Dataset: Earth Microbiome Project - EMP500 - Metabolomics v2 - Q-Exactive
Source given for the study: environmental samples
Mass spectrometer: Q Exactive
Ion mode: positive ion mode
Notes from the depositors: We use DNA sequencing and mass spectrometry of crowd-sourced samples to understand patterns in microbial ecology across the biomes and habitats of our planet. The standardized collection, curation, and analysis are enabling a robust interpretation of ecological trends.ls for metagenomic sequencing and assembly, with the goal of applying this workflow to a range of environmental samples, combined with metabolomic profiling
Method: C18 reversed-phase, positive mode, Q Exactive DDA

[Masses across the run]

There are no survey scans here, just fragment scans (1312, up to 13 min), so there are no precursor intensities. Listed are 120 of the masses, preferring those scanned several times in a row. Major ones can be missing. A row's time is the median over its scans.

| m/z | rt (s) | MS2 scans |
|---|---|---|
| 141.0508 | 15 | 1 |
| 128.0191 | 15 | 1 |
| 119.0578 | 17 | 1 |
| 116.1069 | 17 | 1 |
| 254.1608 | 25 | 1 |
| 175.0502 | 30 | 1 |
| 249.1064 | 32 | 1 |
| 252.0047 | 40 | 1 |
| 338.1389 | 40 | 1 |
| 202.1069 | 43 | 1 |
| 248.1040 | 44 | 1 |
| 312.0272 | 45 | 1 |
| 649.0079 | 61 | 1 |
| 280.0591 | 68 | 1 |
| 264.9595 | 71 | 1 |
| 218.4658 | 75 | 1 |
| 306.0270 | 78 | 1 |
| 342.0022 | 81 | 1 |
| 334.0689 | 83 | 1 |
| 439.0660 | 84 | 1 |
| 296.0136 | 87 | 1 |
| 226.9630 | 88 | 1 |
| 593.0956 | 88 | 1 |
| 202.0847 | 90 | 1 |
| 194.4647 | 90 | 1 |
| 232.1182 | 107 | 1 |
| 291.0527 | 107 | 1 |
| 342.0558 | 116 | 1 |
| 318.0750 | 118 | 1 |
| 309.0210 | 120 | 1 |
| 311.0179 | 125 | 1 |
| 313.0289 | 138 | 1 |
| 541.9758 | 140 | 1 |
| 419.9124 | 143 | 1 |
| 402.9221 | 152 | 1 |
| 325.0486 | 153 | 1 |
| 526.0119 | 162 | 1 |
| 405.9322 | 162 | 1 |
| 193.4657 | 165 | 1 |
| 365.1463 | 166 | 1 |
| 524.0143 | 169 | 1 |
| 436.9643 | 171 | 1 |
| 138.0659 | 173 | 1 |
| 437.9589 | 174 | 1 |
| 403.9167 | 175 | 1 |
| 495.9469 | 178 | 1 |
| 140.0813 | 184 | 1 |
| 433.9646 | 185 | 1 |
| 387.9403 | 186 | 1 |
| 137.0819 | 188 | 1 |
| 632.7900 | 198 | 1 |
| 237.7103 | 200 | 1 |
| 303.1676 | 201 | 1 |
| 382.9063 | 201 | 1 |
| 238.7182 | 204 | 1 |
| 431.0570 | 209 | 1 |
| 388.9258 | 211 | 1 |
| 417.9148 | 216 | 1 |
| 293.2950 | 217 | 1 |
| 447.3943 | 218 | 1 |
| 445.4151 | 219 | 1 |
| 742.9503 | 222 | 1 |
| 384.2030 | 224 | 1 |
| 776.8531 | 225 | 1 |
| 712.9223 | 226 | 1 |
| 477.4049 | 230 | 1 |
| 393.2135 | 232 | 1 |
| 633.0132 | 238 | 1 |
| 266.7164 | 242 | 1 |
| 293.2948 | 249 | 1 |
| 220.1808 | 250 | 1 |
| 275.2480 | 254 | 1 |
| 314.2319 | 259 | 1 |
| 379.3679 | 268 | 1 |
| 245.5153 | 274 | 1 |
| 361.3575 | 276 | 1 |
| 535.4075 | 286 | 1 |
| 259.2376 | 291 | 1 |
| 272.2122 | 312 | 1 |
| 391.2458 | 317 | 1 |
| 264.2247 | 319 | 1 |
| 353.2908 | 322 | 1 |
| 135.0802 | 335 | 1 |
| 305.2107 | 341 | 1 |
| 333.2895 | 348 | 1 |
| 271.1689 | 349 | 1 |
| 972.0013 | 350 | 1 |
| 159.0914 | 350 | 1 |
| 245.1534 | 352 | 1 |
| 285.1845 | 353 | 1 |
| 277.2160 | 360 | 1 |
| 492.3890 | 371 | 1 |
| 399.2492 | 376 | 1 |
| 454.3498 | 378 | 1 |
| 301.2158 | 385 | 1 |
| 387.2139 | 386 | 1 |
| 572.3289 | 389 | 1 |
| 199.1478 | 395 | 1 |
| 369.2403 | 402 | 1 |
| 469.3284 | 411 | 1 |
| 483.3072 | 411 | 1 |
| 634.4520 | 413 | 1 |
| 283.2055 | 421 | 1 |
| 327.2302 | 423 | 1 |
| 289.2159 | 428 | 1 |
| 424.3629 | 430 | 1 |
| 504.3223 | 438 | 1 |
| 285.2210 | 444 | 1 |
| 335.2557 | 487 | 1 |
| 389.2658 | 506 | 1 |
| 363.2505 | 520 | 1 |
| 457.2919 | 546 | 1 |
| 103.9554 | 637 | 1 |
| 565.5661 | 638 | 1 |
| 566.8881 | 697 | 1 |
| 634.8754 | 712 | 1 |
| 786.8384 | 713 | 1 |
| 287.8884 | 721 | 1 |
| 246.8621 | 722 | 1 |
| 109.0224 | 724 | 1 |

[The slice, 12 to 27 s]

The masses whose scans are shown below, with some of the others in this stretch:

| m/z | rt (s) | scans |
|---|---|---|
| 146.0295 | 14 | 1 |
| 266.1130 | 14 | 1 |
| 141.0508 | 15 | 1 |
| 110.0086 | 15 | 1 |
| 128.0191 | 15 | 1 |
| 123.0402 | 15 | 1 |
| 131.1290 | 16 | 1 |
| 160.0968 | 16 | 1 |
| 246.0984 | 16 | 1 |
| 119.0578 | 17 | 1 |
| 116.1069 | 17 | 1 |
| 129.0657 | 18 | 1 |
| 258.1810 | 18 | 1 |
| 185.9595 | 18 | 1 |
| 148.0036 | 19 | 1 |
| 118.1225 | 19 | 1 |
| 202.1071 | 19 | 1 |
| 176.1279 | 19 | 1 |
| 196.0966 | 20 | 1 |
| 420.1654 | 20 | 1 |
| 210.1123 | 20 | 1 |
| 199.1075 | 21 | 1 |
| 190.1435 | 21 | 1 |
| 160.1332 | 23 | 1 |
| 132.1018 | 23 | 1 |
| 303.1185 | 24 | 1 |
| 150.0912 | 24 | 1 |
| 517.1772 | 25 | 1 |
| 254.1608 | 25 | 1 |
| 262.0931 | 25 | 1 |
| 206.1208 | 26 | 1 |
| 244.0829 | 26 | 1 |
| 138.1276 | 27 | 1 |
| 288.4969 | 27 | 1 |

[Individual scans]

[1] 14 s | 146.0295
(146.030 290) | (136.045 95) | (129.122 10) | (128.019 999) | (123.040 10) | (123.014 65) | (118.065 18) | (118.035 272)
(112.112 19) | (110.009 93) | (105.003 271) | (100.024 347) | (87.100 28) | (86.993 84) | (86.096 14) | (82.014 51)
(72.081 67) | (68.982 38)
Likely magnesium adduct ion: MgC3H8NO4+.

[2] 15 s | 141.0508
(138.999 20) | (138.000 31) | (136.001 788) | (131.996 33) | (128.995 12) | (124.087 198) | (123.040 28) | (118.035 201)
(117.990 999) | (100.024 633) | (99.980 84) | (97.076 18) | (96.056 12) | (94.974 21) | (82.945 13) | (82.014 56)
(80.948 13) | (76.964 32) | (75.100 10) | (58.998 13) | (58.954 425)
Likely magnesium adduct ion: MgC4H9N2O2+. A better scan would help confirm this.

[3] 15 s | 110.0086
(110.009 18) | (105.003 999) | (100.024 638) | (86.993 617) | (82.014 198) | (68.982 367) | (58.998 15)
Likely magnesium adduct ion: MgC3H4NO2+.

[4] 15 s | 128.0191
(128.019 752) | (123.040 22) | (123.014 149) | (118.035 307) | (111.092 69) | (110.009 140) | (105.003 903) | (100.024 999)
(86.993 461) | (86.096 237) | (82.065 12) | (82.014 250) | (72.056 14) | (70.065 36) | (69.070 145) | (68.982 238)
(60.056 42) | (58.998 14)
Likely magnesium adduct ion: MgC3H6NO3+.

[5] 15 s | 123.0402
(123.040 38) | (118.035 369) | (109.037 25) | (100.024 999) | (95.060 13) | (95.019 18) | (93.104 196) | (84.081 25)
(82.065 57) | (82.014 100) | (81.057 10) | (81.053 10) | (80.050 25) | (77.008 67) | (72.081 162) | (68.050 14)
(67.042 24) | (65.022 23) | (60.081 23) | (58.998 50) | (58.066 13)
Likely magnesium adduct ion: MgC4H7N2O+.

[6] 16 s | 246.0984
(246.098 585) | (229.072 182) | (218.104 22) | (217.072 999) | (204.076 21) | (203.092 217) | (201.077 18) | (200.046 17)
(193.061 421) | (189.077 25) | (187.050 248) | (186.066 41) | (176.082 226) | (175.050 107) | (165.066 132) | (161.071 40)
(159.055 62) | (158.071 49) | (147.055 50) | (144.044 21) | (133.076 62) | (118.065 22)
[M+H]+ of C11H11N5O2; best candidate, uncertain: N=C1NC(=O)C(=C2CCNC(=O)c3[nH]ccc32)N1.
Peak assignments:
m/z 246.098 precursor
m/z 229.072 C11H9N4O2+ (NH3 lost)
m/z 217.072 C10H9N4O2+ (CH3N lost)
m/z 203.092 C10H11N4O+ (HNCO lost)
m/z 187.050 C10H7N2O2+ (CH5N3 lost)
m/z 186.066 C10H8N3O+ (CH4N2O lost)
m/z 176.082 C9H10N3O+ (C2H2N2O lost)
m/z 175.050 C9H7N2O2+ (C2H5N3 lost)
m/z 165.066 C8H9N2O2+ (C3H3N3 lost)
m/z 161.071 C9H9N2O+ (C2H3N3O lost)
m/z 159.055 C9H7N2O+ (C2H5N3O lost)
m/z 158.071 C9H8N3+ (C2H4N2O2 lost)
m/z 147.055 C8H7N2O+ (C3H5N3O lost)
m/z 133.076 C8H9N2+
Possible structures for C11H11N5O2 [M+H]+ (probability):
59% N=C1NC(=O)C(=C2CCNC(=O)c3[nH]ccc32)N1
6% NC1=NC(=C2CNC(=O)c3[nH]ccc3C2)C(=O)N1
35% none of these

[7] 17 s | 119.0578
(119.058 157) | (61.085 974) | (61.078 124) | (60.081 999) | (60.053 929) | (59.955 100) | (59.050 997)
Tentative composition C5H8N2Na+. This ion alone may not settle the call.

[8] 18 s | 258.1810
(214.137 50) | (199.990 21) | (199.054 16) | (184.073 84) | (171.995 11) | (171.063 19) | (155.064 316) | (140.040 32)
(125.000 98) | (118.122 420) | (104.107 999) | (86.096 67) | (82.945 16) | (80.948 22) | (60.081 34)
Tentative composition C12H24N3O3+. This ion alone may not settle the call.
Peak assignments:
m/z 118.122 C6H16NO+
m/z 104.107 C5H14NO+
m/z 86.096 C5H12N+

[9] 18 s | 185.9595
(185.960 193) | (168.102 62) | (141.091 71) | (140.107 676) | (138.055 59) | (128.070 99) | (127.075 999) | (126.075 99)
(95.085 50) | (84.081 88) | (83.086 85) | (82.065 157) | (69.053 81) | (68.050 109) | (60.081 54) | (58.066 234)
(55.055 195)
No formula scored well. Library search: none.

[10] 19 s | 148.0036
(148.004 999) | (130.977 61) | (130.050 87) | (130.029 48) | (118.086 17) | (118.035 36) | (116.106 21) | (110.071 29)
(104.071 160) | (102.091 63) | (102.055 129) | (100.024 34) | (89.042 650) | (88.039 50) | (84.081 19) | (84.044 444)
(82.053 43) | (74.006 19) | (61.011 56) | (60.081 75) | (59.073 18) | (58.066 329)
Ion formula C2H7NNaO3S+; adduct and structure open. This ion alone may not settle the call.

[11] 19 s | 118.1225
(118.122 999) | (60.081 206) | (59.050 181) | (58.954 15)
Ion formula C6H16NO+; adduct and structure open. Class: Organonitrogen compounds.
Peak assignments:
m/z 118.122 precursor
m/z 60.081 C3H10N+ (C3H6O lost)
m/z 59.050 C3H7O+ (C3H9N lost)

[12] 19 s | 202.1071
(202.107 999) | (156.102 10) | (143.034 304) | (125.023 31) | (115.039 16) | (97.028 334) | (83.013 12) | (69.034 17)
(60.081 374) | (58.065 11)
Ion formula C9H16NO4+; adduct and structure open.
Peak assignments:
m/z 202.107 precursor
m/z 143.034 C6H7O4+ (C3H9N lost)
m/z 125.023 C6H5O3+
m/z 115.039 C5H7O3+ (C4H9NO lost)
m/z 97.028 C5H5O2+
m/z 69.034 C4H5O+
m/z 60.081 C3H10N+
Possible structures (probability):
18% [(2R,3R)-2,3-dicarboxycyclopropyl]methyl-trimethylazanium, C[N+](C)(C)CC1C(C(=O)[O-])C1C(=O)O as [M+H]+
4% C[N+](C)(C)CCC(=CC(=O)O)C(=O)O as [M]+ (in silico)
78% none of these

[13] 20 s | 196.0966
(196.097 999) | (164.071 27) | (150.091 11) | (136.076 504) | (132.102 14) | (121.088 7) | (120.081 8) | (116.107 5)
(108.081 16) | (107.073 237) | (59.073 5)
Ion formula C10H14NO3+; adduct and structure open. Class: Pyridines and derivatives.
Peak assignments:
m/z 196.097 precursor
m/z 164.071 C9H10NO2+ (CH4O lost)
m/z 136.076 C8H10NO+ (C2H4O2 lost)
m/z 107.073 C7H9N+•
Possible structures for C10H13NO3 [M+H]+ (probability):
32% 2-methoxy-3-(6-methyl-3-pyridinyl)propanoic acid, COC(Cc1ccc(C)nc1)C(=O)O
68% none of these

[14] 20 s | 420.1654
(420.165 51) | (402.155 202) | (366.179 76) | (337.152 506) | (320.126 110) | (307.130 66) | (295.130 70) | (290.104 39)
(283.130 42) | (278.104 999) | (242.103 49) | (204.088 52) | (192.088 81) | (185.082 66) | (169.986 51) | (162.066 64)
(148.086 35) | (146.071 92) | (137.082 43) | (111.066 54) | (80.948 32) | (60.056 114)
Tentative composition C17H23ClN9O2+.
Peak assignments:
m/z 420.165 precursor
m/z 402.155 C17H21ClN9O+ (H2O lost)
m/z 366.179 C17H20N9O+
m/z 337.152 C16H17N8O+
m/z 320.126 C13H17ClN8+•
m/z 307.130 C16H15N6O+
m/z 295.130 C15H15N6O+
m/z 283.130 C14H15N6O+
m/z 278.104 C15H12N5O+
m/z 242.103 C12H12N5O+
m/z 204.088 C9H10N5O+
m/z 192.088 C8H10N5O+
m/z 185.082 C10H9N4+
m/z 162.066 C8H8N3O+
m/z 146.071 C8H8N3+
m/z 137.082 C6H9N4+
m/z 111.066 C4H7N4+
Possible structures for C17H22ClN9O2 [M+H]+ (probability):
8% Palau'amine, NCC1C2CN3C(=O)c4cccn4C4N=C(N)NC43C2C2(N=C(N)NC2O)C1Cl
3% styloguanidine, N=C1NC(O)C2(N1)C(Cl)C(CN)C1CN3C(=O)c4[nH]ccc4C4NC(=N)NC43C12
89% none of these

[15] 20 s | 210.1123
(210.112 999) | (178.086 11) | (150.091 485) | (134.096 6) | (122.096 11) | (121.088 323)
Ion C11H16NO3+, likely [M+H]+ of C11H15NO3; structure open.
Peak assignments:
m/z 210.112 precursor
m/z 150.091 C9H12NO+ (C2H4O2 lost)
m/z 121.088 C8H11N+•

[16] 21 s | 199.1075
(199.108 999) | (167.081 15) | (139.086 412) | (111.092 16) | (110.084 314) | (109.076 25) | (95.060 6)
Ion formula C9H15N2O3+; adduct and structure open.
Peak assignments:
m/z 199.108 precursor
m/z 139.086 C7H11N2O+ (C2H4O2 lost)
m/z 109.076 C6H9N2+ (C3H6O3 lost)

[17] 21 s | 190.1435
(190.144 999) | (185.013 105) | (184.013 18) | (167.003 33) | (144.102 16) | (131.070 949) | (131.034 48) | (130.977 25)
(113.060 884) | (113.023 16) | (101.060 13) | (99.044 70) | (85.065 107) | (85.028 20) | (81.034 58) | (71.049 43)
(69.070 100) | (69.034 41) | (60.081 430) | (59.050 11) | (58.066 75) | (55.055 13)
Ion formula C9H20NO3+; adduct and structure open.
Peak assignments:
m/z 190.144 precursor
m/z 131.070 C6H11O3+ (C3H9N lost)
m/z 113.060 C6H9O2+
m/z 99.044 C5H7O2+
m/z 85.065 C5H9O+
m/z 81.034 C5H5O+
m/z 71.049 C4H7O+
m/z 69.070 C5H9+
m/z 69.034 C4H5O+
m/z 60.081 C3H10N+
m/z 58.066 C3H8N+
Possible structures for C9H20NO3 [M]+ (probability):
9% COC(=O)CCC(O)C[N+](C)(C)C (in silico)
6% COC(=O)CC(O)CC[N+](C)(C)C (in silico)
85% none of these

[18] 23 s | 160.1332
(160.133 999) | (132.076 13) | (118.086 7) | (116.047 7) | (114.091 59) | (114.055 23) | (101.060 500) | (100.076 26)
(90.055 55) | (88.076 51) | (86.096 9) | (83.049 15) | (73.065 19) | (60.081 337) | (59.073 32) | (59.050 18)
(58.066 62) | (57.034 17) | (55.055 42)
Ion formula C8H18NO2+; adduct and structure open. Class: Carboxylic acids and derivatives.
Peak assignments:
m/z 160.133 precursor
m/z 114.091 C6H12NO+ (C2H6O lost)
m/z 101.060 C5H9O2+ (C3H9N lost)
m/z 100.076 C5H10NO+ (C3H8O lost)
m/z 90.055 C3H8NO2+ (C5H10 lost)
m/z 88.076 C4H10NO+ (C4H8O lost)
m/z 60.081 C3H10N+
m/z 58.066 C3H8N+
m/z 55.055 C4H7+

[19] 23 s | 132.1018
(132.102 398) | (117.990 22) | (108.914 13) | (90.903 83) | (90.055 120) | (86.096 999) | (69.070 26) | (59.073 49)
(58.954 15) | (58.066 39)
Tentatively Leucine, CC(C)CC(N)C(=O)O or a related isomer (C6H13NO2, [M+H]+). Class: Carboxylic acids and derivatives.
Peak assignments:
m/z 132.102 precursor
m/z 90.055 C3H8NO2+ (C3H6 lost)
m/z 86.096 C5H12N+ (CH2O2 lost)

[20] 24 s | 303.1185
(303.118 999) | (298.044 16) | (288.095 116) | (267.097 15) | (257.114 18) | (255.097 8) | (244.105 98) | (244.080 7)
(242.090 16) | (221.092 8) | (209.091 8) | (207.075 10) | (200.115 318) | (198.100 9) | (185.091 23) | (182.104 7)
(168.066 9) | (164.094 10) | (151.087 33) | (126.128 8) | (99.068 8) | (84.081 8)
Ion C12H19N2O7+, likely [M+H]+ of C12H18N2O7; structure open. Class: Carboxylic acids and derivatives.
Peak assignments:
m/z 303.118 precursor
m/z 288.095 C11H16N2O7+•
m/z 267.097 C12H15N2O5+ (2 H2O lost)
m/z 257.114 C11H17N2O5+ (CH2O2 lost)
m/z 244.105 C10H16N2O5+•
m/z 185.091 C8H13N2O3+
m/z 151.087 C8H11N2O+
Possible structures for C12H18N2O7 [M+H]+ (probability):
35% Mycosporine-2-glycine, COC1=C(NCC(=O)O)CC(O)(CO)CC1=NCC(=O)O
5% CNC1=C(OC)C(=NC(C(=O)O)C(=O)O)CC(O)(CO)C1 (in silico)
3% CCN=C1CC(O)(C(=O)O)C(O)C(NCC(=O)O)=C1OC (in silico)
57% none of these

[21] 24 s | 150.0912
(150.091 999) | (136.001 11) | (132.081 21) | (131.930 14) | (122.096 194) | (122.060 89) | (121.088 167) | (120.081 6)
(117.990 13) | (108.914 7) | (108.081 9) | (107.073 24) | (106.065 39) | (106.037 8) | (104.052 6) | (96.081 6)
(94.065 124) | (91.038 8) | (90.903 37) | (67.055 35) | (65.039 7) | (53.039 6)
Ion formula C9H12NO+; adduct and structure open.
Peak assignments:
m/z 150.091 precursor
m/z 132.081 C9H10N+ (H2O lost)
m/z 122.096 C8H12N+ (CO lost)
m/z 122.060 C7H8NO+ (C2H4 lost)
m/z 121.088 C8H11N+•
m/z 108.081 C7H10N+ (C2H2O lost)
m/z 107.073 C7H9N+•
m/z 106.065 C7H8N+ (C2H4O lost)
m/z 94.065 C6H8N+ (C3H4O lost)
m/z 67.055 C5H7+ (C4H5NO lost)

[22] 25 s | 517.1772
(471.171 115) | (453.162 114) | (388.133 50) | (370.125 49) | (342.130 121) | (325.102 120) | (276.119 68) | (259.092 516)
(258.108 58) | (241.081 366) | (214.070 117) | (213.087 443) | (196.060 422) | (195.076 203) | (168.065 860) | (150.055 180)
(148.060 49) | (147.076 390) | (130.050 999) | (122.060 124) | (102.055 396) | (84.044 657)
Tentative composition C20H29N4O12+. Class: Carboxylic acids and derivatives.
Peak assignments:
m/z 471.171 C19H27N4O10+ (CH2O2 lost)
m/z 453.162 C19H25N4O9+ (CH2O2 + H2O lost)
m/z 370.125 C15H20N3O8+
m/z 342.130 C14H20N3O7+
m/z 325.102 C14H17N2O7+
m/z 276.119 C10H18N3O6+
m/z 259.092 C10H15N2O6+
m/z 258.108 C10H16N3O5+
m/z 241.081 C10H13N2O5+
m/z 214.070 C9H12NO5+
m/z 213.087 C9H13N2O4+
m/z 196.060 C9H10NO4+
m/z 195.076 C9H11N2O3+
m/z 168.065 C8H10NO3+
m/z 150.055 C8H8NO2+
m/z 148.060 C5H10NO4+
m/z 147.076 C5H11N2O3+
m/z 130.050 C5H8NO3+
m/z 122.060 C7H8NO+
m/z 102.055 C4H8NO2+
m/z 84.044 C4H6NO+

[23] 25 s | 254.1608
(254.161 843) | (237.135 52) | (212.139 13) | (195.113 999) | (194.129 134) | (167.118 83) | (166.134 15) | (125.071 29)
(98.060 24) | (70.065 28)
Ion C11H20N5O2+, likely [M+H]+ of C11H19N5O2; structure open. Class: Carboxylic acids and derivatives.
Peak assignments:
m/z 254.161 precursor
m/z 237.135 C11H17N4O2+ (NH3 lost)
m/z 195.113 C10H15N2O2+ (CH5N3 lost)
m/z 194.129 C10H16N3O+ (CH4N2O lost)
m/z 167.118 C9H15N2O+ (C2H5N3O lost)
Possible structures for C11H19N5O2 [M+H]+ (probability):
59% Verpacamide A, NC(N)=NCCCC1NC(=O)C2CCCN2C1=O
41% none of these

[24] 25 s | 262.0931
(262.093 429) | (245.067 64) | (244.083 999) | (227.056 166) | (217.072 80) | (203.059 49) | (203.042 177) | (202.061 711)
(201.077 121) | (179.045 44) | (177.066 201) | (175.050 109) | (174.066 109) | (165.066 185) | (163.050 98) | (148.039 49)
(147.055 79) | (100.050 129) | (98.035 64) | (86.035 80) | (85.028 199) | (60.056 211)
Ion C11H12N5O3+, likely [M+H]+ of C11H11N5O3; structure open.
Peak assignments:
m/z 262.093 precursor
m/z 245.067 C11H9N4O3+ (NH3 lost)
m/z 244.083 C11H10N5O2+ (H2O lost)
m/z 227.056 C11H7N4O2+ (H2O + NH3 lost)
m/z 217.072 C10H9N4O2+ (CH3NO lost)
m/z 202.061 C10H8N3O2+ (CH4N2O lost)
m/z 201.077 C10H9N4O+ (CH3NO2 lost)
m/z 179.045 C8H7N2O3+ (C3H5N3 lost)
m/z 177.066 C9H9N2O2+ (C2H3N3O lost)
m/z 175.050 C9H7N2O2+ (C2H5N3O lost)
m/z 174.066 C9H8N3O+ (C2H4N2O2 lost)
m/z 165.066 C8H9N2O2+ (C3H3N3O lost)
m/z 163.050 C8H7N2O2+ (C3H5N3O lost)
m/z 148.039 C8H6NO2+
m/z 147.055 C8H7N2O+
m/z 100.050 C3H6N3O+
m/z 98.035 C3H4N3O+
m/z 85.028 C4H5O2+

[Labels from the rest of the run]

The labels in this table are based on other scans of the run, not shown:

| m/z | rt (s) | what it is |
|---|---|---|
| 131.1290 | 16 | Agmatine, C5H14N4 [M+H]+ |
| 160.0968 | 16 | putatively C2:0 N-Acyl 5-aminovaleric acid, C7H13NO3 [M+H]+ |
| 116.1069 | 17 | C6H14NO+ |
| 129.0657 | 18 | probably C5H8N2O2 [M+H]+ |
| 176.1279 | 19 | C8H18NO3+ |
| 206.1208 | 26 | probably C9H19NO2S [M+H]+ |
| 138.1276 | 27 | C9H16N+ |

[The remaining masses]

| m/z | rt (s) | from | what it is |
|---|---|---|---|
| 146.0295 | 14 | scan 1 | probably a magnesium adduct ion |
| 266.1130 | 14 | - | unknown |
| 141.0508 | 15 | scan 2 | probably a magnesium adduct ion |
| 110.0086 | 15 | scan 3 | probably a magnesium adduct ion |
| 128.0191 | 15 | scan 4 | probably a magnesium adduct ion |
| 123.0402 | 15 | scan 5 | probably a magnesium adduct ion |
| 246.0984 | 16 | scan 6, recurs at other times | tentatively N=C1NC(=O)C(=C2CCNC(=O)c3[nH]ccc32)N1, C11H11N5O2 [M+H]+ (perhaps background, or a peak's tail) |
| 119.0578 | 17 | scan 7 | tentatively C5H8N2Na+ |
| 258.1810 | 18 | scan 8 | tentatively C12H24N3O3+ |
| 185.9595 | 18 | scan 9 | unknown |
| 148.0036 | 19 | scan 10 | probably C2H7NNaO3S+ |
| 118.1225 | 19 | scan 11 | C6H16NO+ |
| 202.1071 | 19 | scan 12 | C9H16NO4+ |
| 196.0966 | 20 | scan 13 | C10H14NO3+ |
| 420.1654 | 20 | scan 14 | tentatively C17H23ClN9O2+ |
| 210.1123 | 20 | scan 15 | probably C11H15NO3 [M+H]+ |
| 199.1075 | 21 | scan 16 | C9H15N2O3+ |
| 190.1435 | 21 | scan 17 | C9H20NO3+ |
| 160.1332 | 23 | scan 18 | C8H18NO2+ |
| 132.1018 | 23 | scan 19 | tentatively Leucine or an isomer, C6H13NO2 [M+H]+ |
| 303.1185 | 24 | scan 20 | probably C12H18N2O7 [M+H]+ |
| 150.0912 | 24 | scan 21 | C9H12NO+ |
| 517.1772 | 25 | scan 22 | tentatively C20H29N4O12+ |
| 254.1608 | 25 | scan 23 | probably C11H19N5O2 [M+H]+ |
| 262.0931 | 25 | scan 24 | probably C11H11N5O3 [M+H]+ |
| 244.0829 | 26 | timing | probably [M+H-H2O]+ of the molecule that gives 262.0931 (C11H11N5O3) |
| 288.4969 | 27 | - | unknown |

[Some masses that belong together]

- At 25 s, 2 masses probably come from one molecule, C11H11N5O3: 262.0931 [M+H]+ and 244.0829 [M+H-H2O]+.